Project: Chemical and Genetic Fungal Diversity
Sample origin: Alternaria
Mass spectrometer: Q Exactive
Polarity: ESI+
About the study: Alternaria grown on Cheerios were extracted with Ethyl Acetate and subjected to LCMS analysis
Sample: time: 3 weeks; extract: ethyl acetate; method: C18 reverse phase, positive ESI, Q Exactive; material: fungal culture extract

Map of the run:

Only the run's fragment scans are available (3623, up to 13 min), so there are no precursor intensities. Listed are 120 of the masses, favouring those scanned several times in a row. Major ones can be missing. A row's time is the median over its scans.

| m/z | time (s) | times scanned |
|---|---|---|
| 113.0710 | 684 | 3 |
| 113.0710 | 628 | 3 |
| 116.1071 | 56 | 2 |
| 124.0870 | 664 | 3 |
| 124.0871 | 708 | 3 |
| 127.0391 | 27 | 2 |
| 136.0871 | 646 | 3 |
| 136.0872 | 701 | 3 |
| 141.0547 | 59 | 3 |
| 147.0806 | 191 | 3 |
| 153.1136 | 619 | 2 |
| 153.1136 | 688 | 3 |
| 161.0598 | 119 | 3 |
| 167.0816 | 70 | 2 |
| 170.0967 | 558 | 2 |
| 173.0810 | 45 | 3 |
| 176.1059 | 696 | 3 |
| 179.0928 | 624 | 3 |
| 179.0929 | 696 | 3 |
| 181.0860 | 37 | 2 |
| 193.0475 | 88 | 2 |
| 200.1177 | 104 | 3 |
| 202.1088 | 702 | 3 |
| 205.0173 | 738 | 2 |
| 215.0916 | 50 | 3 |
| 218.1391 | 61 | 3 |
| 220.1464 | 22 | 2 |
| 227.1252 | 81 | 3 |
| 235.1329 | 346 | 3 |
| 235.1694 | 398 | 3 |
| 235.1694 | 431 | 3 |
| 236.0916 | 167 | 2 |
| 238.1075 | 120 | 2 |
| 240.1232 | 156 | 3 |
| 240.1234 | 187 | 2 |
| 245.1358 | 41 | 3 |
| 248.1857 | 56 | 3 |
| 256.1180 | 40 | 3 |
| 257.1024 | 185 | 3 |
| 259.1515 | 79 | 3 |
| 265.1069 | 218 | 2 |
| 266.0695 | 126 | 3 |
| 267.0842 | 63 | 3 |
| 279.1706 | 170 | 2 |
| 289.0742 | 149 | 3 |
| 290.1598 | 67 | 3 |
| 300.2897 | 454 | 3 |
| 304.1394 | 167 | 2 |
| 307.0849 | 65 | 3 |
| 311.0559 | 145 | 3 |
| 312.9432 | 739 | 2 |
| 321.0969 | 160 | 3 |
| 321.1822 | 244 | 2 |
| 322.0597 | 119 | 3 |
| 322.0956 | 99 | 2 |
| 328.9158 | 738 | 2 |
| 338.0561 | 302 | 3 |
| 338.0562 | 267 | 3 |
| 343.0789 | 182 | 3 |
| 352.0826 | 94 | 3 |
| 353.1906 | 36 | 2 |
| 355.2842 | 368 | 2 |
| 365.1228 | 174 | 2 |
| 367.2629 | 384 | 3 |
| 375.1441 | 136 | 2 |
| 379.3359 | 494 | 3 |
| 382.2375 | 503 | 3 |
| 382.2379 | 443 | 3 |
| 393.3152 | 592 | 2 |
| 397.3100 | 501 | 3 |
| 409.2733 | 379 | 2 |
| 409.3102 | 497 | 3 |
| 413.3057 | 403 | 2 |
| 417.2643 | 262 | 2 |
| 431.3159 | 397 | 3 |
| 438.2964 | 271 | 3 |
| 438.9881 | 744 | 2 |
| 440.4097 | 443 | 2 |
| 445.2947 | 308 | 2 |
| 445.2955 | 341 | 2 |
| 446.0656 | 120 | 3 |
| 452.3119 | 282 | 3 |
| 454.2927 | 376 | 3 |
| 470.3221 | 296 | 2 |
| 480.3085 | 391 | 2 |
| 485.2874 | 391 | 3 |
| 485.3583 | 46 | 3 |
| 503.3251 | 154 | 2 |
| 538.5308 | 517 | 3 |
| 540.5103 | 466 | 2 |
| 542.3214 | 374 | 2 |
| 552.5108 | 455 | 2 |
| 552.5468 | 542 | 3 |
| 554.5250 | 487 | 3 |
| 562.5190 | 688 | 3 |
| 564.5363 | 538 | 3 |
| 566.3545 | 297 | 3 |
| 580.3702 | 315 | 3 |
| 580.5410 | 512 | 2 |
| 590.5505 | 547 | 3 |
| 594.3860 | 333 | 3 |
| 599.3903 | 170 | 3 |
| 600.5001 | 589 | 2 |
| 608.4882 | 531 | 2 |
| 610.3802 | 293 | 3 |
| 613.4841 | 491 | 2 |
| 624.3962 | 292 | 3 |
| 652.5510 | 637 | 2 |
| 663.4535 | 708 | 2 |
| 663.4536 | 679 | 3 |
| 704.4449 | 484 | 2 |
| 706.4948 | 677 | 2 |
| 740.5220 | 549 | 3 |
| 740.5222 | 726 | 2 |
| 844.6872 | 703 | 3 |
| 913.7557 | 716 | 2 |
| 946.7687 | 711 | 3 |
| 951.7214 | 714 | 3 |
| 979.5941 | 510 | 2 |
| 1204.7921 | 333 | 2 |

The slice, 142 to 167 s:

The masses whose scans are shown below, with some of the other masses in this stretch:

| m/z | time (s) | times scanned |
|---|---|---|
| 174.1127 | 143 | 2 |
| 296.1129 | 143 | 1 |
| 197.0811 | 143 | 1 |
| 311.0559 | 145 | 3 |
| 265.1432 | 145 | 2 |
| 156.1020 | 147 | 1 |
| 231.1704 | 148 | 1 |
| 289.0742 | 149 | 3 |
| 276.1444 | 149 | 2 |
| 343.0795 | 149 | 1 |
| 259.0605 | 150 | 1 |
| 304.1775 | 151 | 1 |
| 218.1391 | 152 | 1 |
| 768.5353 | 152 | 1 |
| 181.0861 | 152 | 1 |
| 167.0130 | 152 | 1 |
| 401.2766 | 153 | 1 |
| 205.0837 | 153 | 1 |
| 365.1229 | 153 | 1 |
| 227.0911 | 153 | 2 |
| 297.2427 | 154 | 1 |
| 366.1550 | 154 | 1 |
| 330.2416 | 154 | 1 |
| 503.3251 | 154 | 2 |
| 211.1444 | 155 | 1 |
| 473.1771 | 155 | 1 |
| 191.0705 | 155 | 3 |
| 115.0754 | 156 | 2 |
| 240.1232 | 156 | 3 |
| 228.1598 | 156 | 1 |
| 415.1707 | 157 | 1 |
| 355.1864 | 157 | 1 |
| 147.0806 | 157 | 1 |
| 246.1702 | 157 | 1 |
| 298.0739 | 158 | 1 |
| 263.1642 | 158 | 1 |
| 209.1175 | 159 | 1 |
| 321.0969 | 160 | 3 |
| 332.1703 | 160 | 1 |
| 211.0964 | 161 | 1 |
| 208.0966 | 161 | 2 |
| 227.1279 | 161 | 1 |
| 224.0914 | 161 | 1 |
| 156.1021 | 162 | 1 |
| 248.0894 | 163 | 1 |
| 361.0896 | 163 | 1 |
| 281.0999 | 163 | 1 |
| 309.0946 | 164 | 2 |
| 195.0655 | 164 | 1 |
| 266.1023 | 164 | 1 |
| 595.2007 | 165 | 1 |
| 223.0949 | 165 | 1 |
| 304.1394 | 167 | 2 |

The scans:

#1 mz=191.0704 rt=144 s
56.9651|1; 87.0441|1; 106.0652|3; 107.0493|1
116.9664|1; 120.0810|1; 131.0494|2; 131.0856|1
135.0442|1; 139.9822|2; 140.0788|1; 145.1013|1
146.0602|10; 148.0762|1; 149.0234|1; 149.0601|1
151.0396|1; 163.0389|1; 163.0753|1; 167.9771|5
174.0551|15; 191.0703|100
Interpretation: The ion is C11H11O3+. A better scan would help confirm this.

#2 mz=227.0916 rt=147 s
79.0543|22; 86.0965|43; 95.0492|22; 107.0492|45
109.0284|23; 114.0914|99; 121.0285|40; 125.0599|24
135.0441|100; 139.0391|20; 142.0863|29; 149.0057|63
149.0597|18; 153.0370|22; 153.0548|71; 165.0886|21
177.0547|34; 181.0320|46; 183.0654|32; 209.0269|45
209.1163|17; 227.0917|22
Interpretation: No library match. Formula: undetermined. Mass differences fit C5H8O4 to 95.0492. By mass alone: 153.0548 C8H9O3+, 125.0599 C7H9O2+, 109.0284 C6H5O2+, 107.0492 C7H7O+, 95.0492 C6H7O+.

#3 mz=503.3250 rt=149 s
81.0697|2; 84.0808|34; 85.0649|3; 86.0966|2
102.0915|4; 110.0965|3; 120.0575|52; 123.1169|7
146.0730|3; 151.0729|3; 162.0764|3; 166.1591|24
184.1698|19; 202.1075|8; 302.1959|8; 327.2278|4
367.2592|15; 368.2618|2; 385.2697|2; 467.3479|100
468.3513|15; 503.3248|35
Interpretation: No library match. Formula: undetermined. Mass differences fit HCl to 467.3479. By mass alone: 166.1591 C11H20N+, 123.1169 C9H15+, 84.0808 C5H10N+. Commonly read as 84.0808 (lysine or pipecolate immonium), though other structures fit.

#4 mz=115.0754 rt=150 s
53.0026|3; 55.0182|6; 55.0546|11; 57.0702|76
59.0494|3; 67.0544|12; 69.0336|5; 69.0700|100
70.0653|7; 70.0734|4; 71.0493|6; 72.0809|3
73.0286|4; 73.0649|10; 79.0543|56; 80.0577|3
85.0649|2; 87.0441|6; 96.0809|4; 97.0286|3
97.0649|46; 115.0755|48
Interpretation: The ion is C6H11O2+. Confidence 1.00.

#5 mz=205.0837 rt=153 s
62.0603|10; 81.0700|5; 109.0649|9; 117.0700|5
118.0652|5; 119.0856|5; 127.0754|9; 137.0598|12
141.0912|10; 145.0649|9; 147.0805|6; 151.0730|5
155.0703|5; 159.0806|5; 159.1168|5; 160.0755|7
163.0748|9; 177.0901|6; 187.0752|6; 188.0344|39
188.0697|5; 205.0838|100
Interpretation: Ion formula probably C10H14NaO3+. A better scan would help confirm this. Confidence 0.76.

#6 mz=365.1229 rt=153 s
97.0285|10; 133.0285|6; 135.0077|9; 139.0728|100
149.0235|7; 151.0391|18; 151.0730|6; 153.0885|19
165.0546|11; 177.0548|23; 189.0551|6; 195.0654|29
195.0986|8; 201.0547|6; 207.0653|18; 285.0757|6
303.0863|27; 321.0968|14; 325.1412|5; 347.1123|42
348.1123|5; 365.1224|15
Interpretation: Ion formula probably C18H21O8+. Confidence 0.77.

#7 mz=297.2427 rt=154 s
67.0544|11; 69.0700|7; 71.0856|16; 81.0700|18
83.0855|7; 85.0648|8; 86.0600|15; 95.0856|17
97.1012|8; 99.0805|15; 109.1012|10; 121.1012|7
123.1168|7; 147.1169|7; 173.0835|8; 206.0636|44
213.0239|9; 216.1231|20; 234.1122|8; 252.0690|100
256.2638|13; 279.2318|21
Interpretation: The ion is C18H33O3+. Some main peaks are unassigned, so the spectrum may be mixed.

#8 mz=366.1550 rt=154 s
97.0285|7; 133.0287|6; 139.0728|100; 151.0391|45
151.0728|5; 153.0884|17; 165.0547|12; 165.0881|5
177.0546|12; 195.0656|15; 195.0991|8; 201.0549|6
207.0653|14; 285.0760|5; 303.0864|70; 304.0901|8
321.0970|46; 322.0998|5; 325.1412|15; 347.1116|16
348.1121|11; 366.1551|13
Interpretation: Ion C18H24NO7+, likely [M+NH4]+ of C18H20O7; structure open. Confidence 0.76.

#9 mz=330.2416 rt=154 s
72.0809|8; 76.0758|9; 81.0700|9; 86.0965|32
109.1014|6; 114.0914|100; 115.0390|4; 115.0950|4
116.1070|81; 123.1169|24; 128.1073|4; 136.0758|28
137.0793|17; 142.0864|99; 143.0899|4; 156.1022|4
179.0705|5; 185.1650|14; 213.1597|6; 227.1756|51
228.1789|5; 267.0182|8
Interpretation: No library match. Ranked ion formulas (unconfirmed): C21H32NO2+ 0.14. By mass alone: 142.0864 C7H12NO2+, 136.0758 C8H10NO+, 116.1070 C6H14NO+, 114.0914 C6H12NO+, 86.0965 C5H12N+. Commonly read as 136.0758 (tyrosine immonium), 86.0965 (leucine or isoleucine immonium), though other structures fit.

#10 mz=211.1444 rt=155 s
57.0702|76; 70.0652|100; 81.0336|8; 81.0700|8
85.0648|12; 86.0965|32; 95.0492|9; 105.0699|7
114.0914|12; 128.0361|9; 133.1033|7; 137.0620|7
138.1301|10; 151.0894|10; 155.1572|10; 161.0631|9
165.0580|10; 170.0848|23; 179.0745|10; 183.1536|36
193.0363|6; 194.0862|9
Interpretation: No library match. Formula: undetermined. By mass alone: 114.0914 C6H12NO+, 86.0965 C5H12N+, 85.0648 C5H9O+, 70.0652 C4H8N+, 57.0702 C4H9+. Commonly read as 86.0965 (leucine or isoleucine immonium), 70.0652 (proline immonium), though other structures fit.

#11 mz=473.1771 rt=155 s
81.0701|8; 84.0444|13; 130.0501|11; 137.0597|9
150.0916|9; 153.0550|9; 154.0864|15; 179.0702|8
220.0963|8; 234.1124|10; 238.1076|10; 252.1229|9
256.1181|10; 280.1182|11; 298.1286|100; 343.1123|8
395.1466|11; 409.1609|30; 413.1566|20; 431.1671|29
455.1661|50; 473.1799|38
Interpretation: Ion formula probably C20H29N2O11+. Confidence 0.59.

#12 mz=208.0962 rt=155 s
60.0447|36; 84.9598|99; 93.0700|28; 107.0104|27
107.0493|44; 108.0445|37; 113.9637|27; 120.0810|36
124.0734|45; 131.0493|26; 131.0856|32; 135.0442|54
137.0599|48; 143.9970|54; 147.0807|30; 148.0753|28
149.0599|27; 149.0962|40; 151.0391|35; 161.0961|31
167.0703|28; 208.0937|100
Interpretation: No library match. Formula: undetermined. Mass differences fit C2H4O2 to 148.0753. By mass alone: 149.0962 C10H13O+, 137.0599 C8H9O2+, 108.0445 C6H6NO+, 107.0493 C7H7O+, 60.0447 C2H6NO+.

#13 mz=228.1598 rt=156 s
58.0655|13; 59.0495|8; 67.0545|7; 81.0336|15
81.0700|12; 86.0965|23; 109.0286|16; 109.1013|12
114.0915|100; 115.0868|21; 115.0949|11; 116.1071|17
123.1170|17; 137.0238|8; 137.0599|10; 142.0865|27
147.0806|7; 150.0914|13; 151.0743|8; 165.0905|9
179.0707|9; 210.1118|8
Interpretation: Ion formula probably C12H22NO3+. Confidence 0.59.

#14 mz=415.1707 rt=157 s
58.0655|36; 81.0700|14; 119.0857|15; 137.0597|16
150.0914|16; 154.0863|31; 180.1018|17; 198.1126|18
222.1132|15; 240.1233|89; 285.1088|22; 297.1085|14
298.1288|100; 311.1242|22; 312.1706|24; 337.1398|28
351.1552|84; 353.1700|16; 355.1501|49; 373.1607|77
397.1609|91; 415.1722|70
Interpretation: Ion formula probably C18H27N2O9+. Confidence 0.58.

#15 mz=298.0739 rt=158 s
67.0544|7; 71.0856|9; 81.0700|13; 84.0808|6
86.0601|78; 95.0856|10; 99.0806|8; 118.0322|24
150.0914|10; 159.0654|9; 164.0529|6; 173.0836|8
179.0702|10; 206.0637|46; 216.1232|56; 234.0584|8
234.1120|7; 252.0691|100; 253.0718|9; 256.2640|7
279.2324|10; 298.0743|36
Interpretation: Ion formula probably C13H16NO5S+. Confidence 0.59.

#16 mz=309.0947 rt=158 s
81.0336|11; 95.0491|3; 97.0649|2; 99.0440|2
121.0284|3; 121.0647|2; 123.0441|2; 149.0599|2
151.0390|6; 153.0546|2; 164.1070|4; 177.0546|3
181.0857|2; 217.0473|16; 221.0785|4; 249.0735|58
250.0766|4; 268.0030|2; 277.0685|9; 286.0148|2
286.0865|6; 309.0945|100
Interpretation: Ion C13H18NaO7+, likely [M+Na]+ of C13H18O7; structure open. Confidence 0.97.

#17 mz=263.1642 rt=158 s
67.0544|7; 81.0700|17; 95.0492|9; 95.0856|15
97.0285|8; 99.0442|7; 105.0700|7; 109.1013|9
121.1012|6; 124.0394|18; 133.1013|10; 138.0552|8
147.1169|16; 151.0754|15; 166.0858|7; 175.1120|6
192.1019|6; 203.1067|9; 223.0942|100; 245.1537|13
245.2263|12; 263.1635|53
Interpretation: Ion C16H23O3+, likely [M+H]+ of C16H22O3; structure open.

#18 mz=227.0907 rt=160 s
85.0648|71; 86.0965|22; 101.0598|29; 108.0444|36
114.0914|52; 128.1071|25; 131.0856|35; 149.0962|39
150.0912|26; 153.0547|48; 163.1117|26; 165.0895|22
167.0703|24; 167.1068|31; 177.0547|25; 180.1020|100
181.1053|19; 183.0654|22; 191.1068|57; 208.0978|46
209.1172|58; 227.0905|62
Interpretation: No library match. Formula: undetermined. Mass differences fit C2H4O2 to 167.0703. By mass alone: 153.0547 C8H9O3+, 149.0962 C10H13O+, 108.0444 C6H6NO+, 101.0598 C5H9O2+, 85.0648 C5H9O+.

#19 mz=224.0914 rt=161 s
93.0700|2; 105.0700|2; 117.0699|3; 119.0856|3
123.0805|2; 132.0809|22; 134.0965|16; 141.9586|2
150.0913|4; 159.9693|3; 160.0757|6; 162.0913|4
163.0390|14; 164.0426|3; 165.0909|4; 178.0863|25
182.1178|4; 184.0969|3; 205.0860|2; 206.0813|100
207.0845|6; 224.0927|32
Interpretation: Ion C11H14NO4+, likely [M+H]+ of C11H13NO4; structure open. Confidence 0.85.

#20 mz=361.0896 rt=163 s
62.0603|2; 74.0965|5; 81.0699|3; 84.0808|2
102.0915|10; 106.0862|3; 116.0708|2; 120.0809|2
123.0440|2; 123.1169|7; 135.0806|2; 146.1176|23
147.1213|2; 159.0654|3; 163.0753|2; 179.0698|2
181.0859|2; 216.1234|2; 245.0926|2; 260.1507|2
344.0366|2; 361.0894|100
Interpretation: Ion formula probably C16H18NaO8+. Another ion of the same compound would help confirm this.

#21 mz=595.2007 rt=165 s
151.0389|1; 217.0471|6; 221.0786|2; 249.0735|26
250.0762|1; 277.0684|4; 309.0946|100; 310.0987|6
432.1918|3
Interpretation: Elutes with scan 16, and together they fit one molecule, C13H18O7, as [M+Na]+ there and [2M+Na]+ here. That would make the ion C26H36NaO14+.

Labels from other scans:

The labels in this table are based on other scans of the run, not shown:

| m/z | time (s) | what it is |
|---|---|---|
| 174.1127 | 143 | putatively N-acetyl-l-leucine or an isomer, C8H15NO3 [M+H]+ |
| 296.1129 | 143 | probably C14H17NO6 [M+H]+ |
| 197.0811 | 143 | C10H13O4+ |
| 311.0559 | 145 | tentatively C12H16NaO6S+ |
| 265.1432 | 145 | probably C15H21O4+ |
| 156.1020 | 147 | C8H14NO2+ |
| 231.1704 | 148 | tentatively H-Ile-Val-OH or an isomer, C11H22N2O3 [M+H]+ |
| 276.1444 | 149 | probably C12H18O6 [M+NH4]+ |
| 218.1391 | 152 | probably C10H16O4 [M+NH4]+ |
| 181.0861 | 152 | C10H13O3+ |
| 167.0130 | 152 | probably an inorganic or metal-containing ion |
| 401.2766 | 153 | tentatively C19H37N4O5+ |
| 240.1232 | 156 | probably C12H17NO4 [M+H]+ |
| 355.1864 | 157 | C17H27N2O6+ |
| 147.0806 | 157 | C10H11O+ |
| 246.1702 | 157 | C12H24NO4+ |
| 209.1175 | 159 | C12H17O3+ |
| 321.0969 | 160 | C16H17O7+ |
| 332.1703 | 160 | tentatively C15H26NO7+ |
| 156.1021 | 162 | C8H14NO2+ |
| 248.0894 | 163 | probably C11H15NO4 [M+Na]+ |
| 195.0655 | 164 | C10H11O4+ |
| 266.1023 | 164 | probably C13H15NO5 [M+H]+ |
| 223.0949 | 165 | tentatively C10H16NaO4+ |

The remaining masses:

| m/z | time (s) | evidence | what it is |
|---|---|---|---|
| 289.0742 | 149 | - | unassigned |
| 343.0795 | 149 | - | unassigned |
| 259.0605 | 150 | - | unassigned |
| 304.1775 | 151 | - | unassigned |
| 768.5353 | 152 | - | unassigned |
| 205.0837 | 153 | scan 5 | tentatively C10H14NaO3+ |
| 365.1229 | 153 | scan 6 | tentatively C18H21O8+ |
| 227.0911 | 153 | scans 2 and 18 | unassigned |
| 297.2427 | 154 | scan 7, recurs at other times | probably C18H33O3+ (the spectrum may be mixed) (perhaps background, or a peak's tail) |
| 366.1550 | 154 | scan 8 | probably C18H20O7 [M+NH4]+ |
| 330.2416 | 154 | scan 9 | unassigned |
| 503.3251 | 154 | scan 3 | unassigned |
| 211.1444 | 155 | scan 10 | unassigned |
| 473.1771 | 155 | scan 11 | tentatively C20H29N2O11+ |
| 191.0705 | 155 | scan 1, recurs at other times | probably C11H11O3+ (perhaps background, or a peak's tail) |
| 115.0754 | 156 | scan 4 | C6H11O2+ |
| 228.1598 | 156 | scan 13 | tentatively C12H22NO3+ |
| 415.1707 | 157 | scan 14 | tentatively C18H27N2O9+ |
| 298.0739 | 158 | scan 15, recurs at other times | tentatively C13H16NO5S+ (perhaps background, or a peak's tail) |
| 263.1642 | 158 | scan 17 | probably C16H22O3 [M+H]+ |
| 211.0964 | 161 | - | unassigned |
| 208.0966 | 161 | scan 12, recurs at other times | unassigned (perhaps background, or a peak's tail) |
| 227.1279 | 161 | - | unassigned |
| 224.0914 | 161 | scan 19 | probably C11H13NO4 [M+H]+ |
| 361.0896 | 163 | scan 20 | tentatively C16H18NaO8+ |
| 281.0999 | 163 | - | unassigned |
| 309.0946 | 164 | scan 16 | probably C13H18O7 [M+Na]+ |
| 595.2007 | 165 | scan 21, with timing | probably [2M+Na]+ of the molecule that gives 309.0946 (C13H18O7) |
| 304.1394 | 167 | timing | probably [M+NH4]+ of the molecule that gives 309.0946 (C13H18O7) |

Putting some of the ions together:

- At 164 s, 3 masses probably come from one molecule, C13H18O7: 309.0946 [M+Na]+, 304.1394 [M+NH4]+ and 595.2007 [2M+Na]+.